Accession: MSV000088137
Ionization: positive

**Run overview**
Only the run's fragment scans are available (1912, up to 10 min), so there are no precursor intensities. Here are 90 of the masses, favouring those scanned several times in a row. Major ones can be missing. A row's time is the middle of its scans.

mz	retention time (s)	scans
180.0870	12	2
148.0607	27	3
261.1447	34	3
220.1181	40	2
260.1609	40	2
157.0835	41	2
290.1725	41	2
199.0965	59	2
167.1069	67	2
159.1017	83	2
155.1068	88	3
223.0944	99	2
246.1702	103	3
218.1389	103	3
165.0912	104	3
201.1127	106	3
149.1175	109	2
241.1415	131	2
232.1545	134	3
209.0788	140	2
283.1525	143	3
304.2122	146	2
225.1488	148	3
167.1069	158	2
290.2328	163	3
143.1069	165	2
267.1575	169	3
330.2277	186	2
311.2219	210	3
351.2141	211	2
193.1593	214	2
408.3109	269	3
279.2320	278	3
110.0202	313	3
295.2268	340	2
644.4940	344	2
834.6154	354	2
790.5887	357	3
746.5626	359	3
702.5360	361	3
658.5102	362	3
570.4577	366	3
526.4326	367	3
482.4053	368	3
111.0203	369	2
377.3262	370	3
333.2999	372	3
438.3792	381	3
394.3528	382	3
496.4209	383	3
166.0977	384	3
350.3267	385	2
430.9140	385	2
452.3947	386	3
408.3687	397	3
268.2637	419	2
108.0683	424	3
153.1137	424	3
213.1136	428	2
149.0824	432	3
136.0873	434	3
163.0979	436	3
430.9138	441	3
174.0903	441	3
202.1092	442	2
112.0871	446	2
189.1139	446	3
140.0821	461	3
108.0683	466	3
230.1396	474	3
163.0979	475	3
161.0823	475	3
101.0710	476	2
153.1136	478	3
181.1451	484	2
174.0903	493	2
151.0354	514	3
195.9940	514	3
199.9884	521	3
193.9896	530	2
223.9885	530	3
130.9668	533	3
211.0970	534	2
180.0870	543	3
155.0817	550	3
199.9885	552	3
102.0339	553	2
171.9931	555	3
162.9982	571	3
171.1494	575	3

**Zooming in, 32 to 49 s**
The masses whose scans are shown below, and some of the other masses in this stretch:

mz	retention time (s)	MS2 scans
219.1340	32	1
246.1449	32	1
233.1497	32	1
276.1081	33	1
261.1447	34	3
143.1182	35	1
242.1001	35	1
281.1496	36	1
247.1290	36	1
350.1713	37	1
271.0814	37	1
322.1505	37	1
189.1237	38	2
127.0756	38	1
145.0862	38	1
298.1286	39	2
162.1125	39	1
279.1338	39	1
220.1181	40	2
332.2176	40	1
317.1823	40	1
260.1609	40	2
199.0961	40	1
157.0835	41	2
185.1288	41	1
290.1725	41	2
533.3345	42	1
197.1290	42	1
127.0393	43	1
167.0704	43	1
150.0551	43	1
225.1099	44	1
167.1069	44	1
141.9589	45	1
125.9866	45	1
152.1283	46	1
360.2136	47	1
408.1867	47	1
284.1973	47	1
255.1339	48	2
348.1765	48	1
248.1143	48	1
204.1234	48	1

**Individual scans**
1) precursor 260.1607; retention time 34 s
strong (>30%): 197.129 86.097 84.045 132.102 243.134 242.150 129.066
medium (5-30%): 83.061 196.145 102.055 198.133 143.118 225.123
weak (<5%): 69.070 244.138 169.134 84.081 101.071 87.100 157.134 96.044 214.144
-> Tentatively Gln-Leu, CC(C)CC(NC(=O)C(N)CCC(N)=O)C(=O)O or a related isomer (C11H21N3O4, [M+H]+).
Fragment ions:
- 243.134: C11H19N2O4+ loss of NH3
- 242.150: C11H20N3O3+ loss of H2O
- 225.123: C11H17N2O3+ loss of H2O + NH3
- 197.129: C10H17N2O2+ loss of CH5NO2
- 196.145: C10H18N3O+ loss of CH2O2 + H2O
- 143.118: C7H15N2O+
- 132.102: C6H14NO2+
- 129.066: C5H9N2O2+
- 102.055: C4H8NO2+
- 86.097: C5H12N+
- 84.045: C4H6NO+
- 83.061: C4H7N2+
- 69.070: C5H9+

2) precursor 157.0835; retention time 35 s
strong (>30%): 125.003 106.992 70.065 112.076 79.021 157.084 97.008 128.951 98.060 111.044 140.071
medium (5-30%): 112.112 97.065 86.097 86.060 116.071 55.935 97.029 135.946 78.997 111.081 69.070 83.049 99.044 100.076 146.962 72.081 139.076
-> Small ions: 116.071 C5H10NO2+, 112.076 C6H10NO+, 111.044 C6H7O2+, 100.076 C5H10NO+, 99.044 C5H7O2+, 98.060 C5H8NO+, 97.029 C5H5O2+, 86.060 C4H8NO+, 83.049 C5H7O+.

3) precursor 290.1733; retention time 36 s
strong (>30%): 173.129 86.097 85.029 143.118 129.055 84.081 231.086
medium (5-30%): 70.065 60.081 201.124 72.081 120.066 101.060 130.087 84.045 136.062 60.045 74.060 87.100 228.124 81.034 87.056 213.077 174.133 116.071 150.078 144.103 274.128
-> Small ions: 173.129 C8H17N2O2+, 144.103 C7H14NO2+, 143.118 C7H15N2O+, 136.062 C5H6N5+, 130.087 C6H12NO2+, 129.055 C6H9O3+, 120.066 C4H10NO3+, 116.071 C5H10NO2+, 101.060 C5H9O2+, 87.056 C3H7N2O+, 86.097 C5H12N+, 85.029 C4H5O2+, 84.081 C5H10N+, 84.045 C4H6NO+, 81.034 C5H5O+, 74.060 C3H8NO+, 72.081 C4H10N+, 70.065 C4H8N+, 60.081 C3H10N+, 60.045 C2H6NO+. Often a marker: 86.097 (leucine or isoleucine immonium), 85.029 (the acylcarnitine marker), 84.081 (lysine or pipecolate immonium); isomers are possible.

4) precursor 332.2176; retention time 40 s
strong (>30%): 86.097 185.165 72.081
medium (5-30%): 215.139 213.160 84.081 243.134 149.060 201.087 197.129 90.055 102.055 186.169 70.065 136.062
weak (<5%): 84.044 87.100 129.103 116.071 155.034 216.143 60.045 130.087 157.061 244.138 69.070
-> C15H30N3O5+; most likely C15H29N3O5 as [M+H]+. No structure assigned.
Fragment ions:
- 243.134: C11H19N2O4+ loss of C4H11NO
- 215.139: C10H19N2O3+
- 213.160: C11H21N2O2+
- 201.087: C8H13N2O4+
- 197.129: C10H17N2O2+
- 185.165: C10H21N2O+
- 149.060: C9H9O2+
- 129.103: C6H13N2O+
- 102.055: C4H8NO2+
- 90.055: C3H8NO2+
- 86.097: C5H12N+
- 84.081: C5H10N+
- 84.044: C4H6NO+
- 72.081: C4H10N+
- 70.065: C4H8N+

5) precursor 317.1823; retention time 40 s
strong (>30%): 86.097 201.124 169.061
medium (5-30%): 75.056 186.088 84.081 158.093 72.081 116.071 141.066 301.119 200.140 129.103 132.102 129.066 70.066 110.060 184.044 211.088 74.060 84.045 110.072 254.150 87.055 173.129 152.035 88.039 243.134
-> C13H25N4O5+; most likely C13H24N4O5 as [M+H]+. No structure assigned.
Fragment ions:
- 254.150: C12H20N3O3+ loss of CH5NO2
- 243.134: C11H19N2O4+ loss of C2H6N2O
- 201.124: C9H17N2O3+
- 200.140: C9H18N3O2+
- 186.088: C7H12N3O3+
- 173.129: C8H17N2O2+
- 169.061: C7H9N2O3+
- 158.093: C6H12N3O2+
- 152.035: C7H6NO3+
- 141.066: C6H9N2O2+
- 132.102: C6H14NO2+
- 129.103: C6H13N2O+
- 129.066: C5H9N2O2+
- 116.071: C5H10NO2+
- 110.072: C5H8N3+
- 110.060: C6H8NO+
- 88.039: C3H6NO2+
- 87.055: C3H7N2O+
- 86.097: C5H12N+
- 84.081: C5H10N+
- 84.045: C4H6NO+
- 75.056: C2H7N2O+
- 74.060: C3H8NO+
- 72.081: C4H10N+
- 70.066: C4H8N+

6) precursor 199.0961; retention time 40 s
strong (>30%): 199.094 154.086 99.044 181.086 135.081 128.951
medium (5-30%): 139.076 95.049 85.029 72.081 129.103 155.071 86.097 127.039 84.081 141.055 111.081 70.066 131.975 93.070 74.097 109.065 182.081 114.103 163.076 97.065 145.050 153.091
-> Mass differences fit H2O to 181.086, 2 H2O to 163.076, C2H4O2 to 139.076, CH2O2 + H2O to 135.081. Small ions: 155.071 C8H11O3+, 154.086 C8H12NO2+, 145.050 C6H9O4+, 141.055 C7H9O3+, 139.076 C8H11O2+, 135.081 C9H11O+, 129.103 C6H13N2O+, 127.039 C6H7O3+, 111.081 C7H11O+, 109.065 C7H9O+, 99.044 C5H7O2+, 97.065 C6H9O+, 95.049 C6H7O+, 93.070 C7H9+, 85.029 C4H5O2+, 70.066 C4H8N+. Often a marker: 70.066 (proline immonium); isomers are possible.

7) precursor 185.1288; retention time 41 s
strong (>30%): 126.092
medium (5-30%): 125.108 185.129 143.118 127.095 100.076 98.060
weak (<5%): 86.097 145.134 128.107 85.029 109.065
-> The ion is C9H17N2O2+.
Fragment ions:
- 185.129: precursor
- 143.118: C7H15N2O+ loss of C2H2O
- 126.092: C7H12NO+ loss of C2H5NO
- 125.108: C7H13N2+ loss of C2H4O2
- 100.076: C5H10NO+ loss of C4H7NO
- 98.060: C5H8NO+ loss of C4H9NO
- 86.097: C5H12N+ loss of C4H5NO2

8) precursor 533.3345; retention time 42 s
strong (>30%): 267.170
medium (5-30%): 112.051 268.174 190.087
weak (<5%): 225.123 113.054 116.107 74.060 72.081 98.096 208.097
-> Possibly a dimer of the ion at 267.170. Tentative formulas, best first: C28H45N4O6+ 0.11. Small ions: 112.051 C4H6N3O+.

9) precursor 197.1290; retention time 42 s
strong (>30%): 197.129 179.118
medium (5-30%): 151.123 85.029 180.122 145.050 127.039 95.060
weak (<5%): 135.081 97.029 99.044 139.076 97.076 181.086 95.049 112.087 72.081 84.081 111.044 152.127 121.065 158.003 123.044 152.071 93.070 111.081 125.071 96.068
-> Ion formula probably C10H17N2O2+.
Fragment ions:
- 197.129: precursor
- 179.118: C10H15N2O+ loss of H2O
- 151.123: C9H15N2+ loss of CH2O2
- 139.076: C8H11O2+ loss of C2H6N2
- 135.081: C9H11O+ loss of CH6N2O
- 99.044: C5H7O2+ loss of C5H10N2
- 97.076: C5H9N2+
- 97.029: C5H5O2+
- 95.060: C5H7N2+
- 95.049: C6H7O+
- 85.029: C4H5O2+

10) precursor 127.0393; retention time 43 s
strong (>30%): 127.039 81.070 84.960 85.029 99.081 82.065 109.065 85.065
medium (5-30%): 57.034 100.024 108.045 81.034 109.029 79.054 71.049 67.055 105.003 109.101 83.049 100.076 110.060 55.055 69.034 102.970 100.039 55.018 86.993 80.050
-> Ion formula probably C6H7O3+. Much of the strong signal is not assigned to this ion.

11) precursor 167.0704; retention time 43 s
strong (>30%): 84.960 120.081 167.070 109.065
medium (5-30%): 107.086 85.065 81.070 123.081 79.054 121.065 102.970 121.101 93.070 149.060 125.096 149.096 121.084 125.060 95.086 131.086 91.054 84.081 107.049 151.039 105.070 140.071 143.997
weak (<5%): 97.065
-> Mass differences fit CO2 to 123.081, CH2O2 to 121.065, C2H2O3 to 93.070, C3H2O3 to 81.070. Small ions: 125.060 C7H9O2+, 123.081 C8H11O+, 121.065 C8H9O+, 109.065 C7H9O+, 107.086 C8H11+, 107.049 C7H7O+, 105.070 C8H9+, 95.086 C7H11+, 93.070 C7H9+, 91.054 C7H7+, 85.065 C5H9O+, 81.070 C6H9+, 79.054 C6H7+.

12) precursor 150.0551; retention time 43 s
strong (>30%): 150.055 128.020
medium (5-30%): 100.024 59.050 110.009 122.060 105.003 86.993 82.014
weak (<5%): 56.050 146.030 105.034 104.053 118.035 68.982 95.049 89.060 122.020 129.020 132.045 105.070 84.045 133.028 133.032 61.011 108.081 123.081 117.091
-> Ion formula probably C8H8NO2+. This spectrum alone may not be enough to confirm it.

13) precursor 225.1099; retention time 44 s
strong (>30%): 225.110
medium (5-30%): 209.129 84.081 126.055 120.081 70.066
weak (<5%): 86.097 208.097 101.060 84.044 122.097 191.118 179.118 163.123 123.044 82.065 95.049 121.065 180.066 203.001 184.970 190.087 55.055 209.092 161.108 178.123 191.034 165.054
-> Small ions: 161.108 C10H13N2+, 122.097 C8H12N+, 120.081 C8H10N+, 101.060 C5H9O2+, 86.097 C5H12N+, 84.081 C5H10N+, 82.065 C5H8N+, 70.066 C4H8N+, 55.055 C4H7+. Often a marker: 120.081 (phenylalanine immonium), 86.097 (leucine or isoleucine immonium), 84.081 (lysine or pipecolate immonium); isomers are possible.

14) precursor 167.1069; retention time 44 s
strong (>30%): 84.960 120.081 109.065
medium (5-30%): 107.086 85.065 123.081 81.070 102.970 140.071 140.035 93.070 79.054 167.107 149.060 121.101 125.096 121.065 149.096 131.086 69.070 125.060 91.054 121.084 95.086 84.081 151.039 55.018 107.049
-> Mass differences fit C2H4O2 to 107.086. Small ions: 149.096 C10H13O+, 125.096 C8H13O+, 125.060 C7H9O2+, 123.081 C8H11O+, 121.101 C9H13+, 121.065 C8H9O+, 120.081 C8H10N+, 109.065 C7H9O+, 107.086 C8H11+, 107.049 C7H7O+, 95.086 C7H11+, 93.070 C7H9+, 91.054 C7H7+, 85.065 C5H9O+, 81.070 C6H9+, 79.054 C6H7+, 69.070 C5H9+, 55.018 C3H3O+. Often a marker: 120.081 (phenylalanine immonium); isomers are possible.

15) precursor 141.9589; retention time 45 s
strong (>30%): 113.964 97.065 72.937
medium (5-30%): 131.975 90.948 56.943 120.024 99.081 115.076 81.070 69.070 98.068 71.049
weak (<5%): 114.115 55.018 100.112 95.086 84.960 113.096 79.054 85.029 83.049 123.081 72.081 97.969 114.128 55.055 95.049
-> Reads as iron adduct ion (FeC3H4NO2+).

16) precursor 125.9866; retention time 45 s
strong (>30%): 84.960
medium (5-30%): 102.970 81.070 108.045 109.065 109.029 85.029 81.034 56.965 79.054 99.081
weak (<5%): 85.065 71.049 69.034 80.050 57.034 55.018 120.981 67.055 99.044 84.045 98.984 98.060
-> Reads as calcium adduct ion (CaC3H4NO2+).

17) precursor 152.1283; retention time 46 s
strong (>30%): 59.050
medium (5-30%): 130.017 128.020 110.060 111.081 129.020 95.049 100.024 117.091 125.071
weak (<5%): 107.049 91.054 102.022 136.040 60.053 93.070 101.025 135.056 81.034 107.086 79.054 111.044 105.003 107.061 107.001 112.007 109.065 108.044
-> C6H18NO3+; most likely C6H14O3 as [M+NH4]+. No structure assigned.
Structure candidates for C6H14O3 [M+NH4]+, most likely first:
- poly(propylene glycol) macromolecule, CC(O)COC(C)CO 11%
- 1,1'-oxydi-2-propanol, CC(O)COCC(C)O 7%
- none of these 82%
Fragment ions:
- 117.091: C6H13O2+ loss of H2O + NH3
- 59.050: C3H7O+

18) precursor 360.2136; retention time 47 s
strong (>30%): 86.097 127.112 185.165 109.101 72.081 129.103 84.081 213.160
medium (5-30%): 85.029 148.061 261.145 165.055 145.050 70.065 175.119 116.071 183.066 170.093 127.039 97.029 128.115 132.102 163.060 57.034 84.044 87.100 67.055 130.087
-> Ion formula probably C16H30N3O6+.
Fragment ions:
- 261.145: C11H21N2O5+ loss of C5H9NO
- 213.160: C11H21N2O2+
- 185.165: C10H21N2O+
- 183.066: C9H11O4+
- 170.093: C7H12N3O2+
- 165.055: C9H9O3+
- 163.060: C6H11O5+
- 148.061: C5H10NO4+
- 145.050: C6H9O4+
- 132.102: C6H14NO2+
- 130.087: C6H12NO2+
- 129.103: C6H13N2O+
- 127.112: C8H15O+
- 127.039: C6H7O3+
- 116.071: C5H10NO2+
- 109.101: C8H13+
- 97.029: C5H5O2+
- 86.097: C5H12N+
- 85.029: C4H5O2+
- 84.081: C5H10N+
- 84.044: C4H6NO+
- 72.081: C4H10N+
- 70.065: C4H8N+
- 67.055: C5H7+
- 57.034: C3H5O+

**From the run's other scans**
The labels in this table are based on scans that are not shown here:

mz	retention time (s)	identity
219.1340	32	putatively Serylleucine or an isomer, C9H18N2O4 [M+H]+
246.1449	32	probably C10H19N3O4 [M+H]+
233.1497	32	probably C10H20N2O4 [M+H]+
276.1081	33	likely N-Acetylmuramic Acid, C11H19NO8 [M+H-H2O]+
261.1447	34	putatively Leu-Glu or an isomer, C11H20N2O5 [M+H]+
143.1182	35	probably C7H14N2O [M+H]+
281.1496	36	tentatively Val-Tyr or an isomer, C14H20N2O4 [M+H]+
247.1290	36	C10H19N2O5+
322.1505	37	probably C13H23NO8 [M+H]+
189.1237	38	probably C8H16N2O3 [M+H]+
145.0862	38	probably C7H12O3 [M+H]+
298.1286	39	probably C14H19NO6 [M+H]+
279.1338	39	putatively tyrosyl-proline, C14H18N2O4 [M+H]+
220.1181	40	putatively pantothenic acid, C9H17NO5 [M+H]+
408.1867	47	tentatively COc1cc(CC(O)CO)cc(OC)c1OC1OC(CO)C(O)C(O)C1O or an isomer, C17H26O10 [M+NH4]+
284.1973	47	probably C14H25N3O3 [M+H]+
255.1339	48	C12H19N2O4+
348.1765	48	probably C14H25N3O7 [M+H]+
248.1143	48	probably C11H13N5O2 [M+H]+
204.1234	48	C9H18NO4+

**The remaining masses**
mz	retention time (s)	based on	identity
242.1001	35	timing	probably [M+Na]+ of the molecule that gives 220.1181 (putatively pantothenic acid)
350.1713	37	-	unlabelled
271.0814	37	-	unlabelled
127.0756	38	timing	probably [M+H-H2O]+ of the molecule that gives 145.0862 (C7H12O3)
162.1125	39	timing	probably [M+NH4]+ of the molecule that gives 145.0862 (C7H12O3)
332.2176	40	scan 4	probably C15H29N3O5 [M+H]+
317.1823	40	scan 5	probably C13H24N4O5 [M+H]+
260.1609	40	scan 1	tentatively Gln-Leu or an isomer, C11H21N3O4 [M+H]+
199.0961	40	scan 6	unlabelled
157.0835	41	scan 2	unlabelled
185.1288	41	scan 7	C9H17N2O2+
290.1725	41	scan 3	unlabelled
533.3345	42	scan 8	unlabelled
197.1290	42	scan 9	tentatively C10H17N2O2+
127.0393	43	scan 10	tentatively C6H7O3+ (the spectrum may be mixed)
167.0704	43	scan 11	unlabelled
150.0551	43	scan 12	tentatively C8H8NO2+
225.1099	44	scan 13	unlabelled
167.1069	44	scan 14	unlabelled
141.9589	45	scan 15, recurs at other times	probably an iron adduct ion (perhaps background, or a peak's tail)
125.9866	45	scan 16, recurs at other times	probably a calcium adduct ion (perhaps background, or a peak's tail)
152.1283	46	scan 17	probably C6H14O3 [M+NH4]+
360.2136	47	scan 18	tentatively C16H30N3O6+

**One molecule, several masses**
- At 38 s, 3 masses probably come from one molecule, C7H12O3: 145.0862 [M+H]+, 162.1125 [M+NH4]+ and 127.0756 [M+H-H2O]+.
- At 40 s, 2 masses probably come from one molecule, putatively pantothenic acid (C9H17NO5): 220.1181 [M+H]+ and 242.1001 [M+Na]+.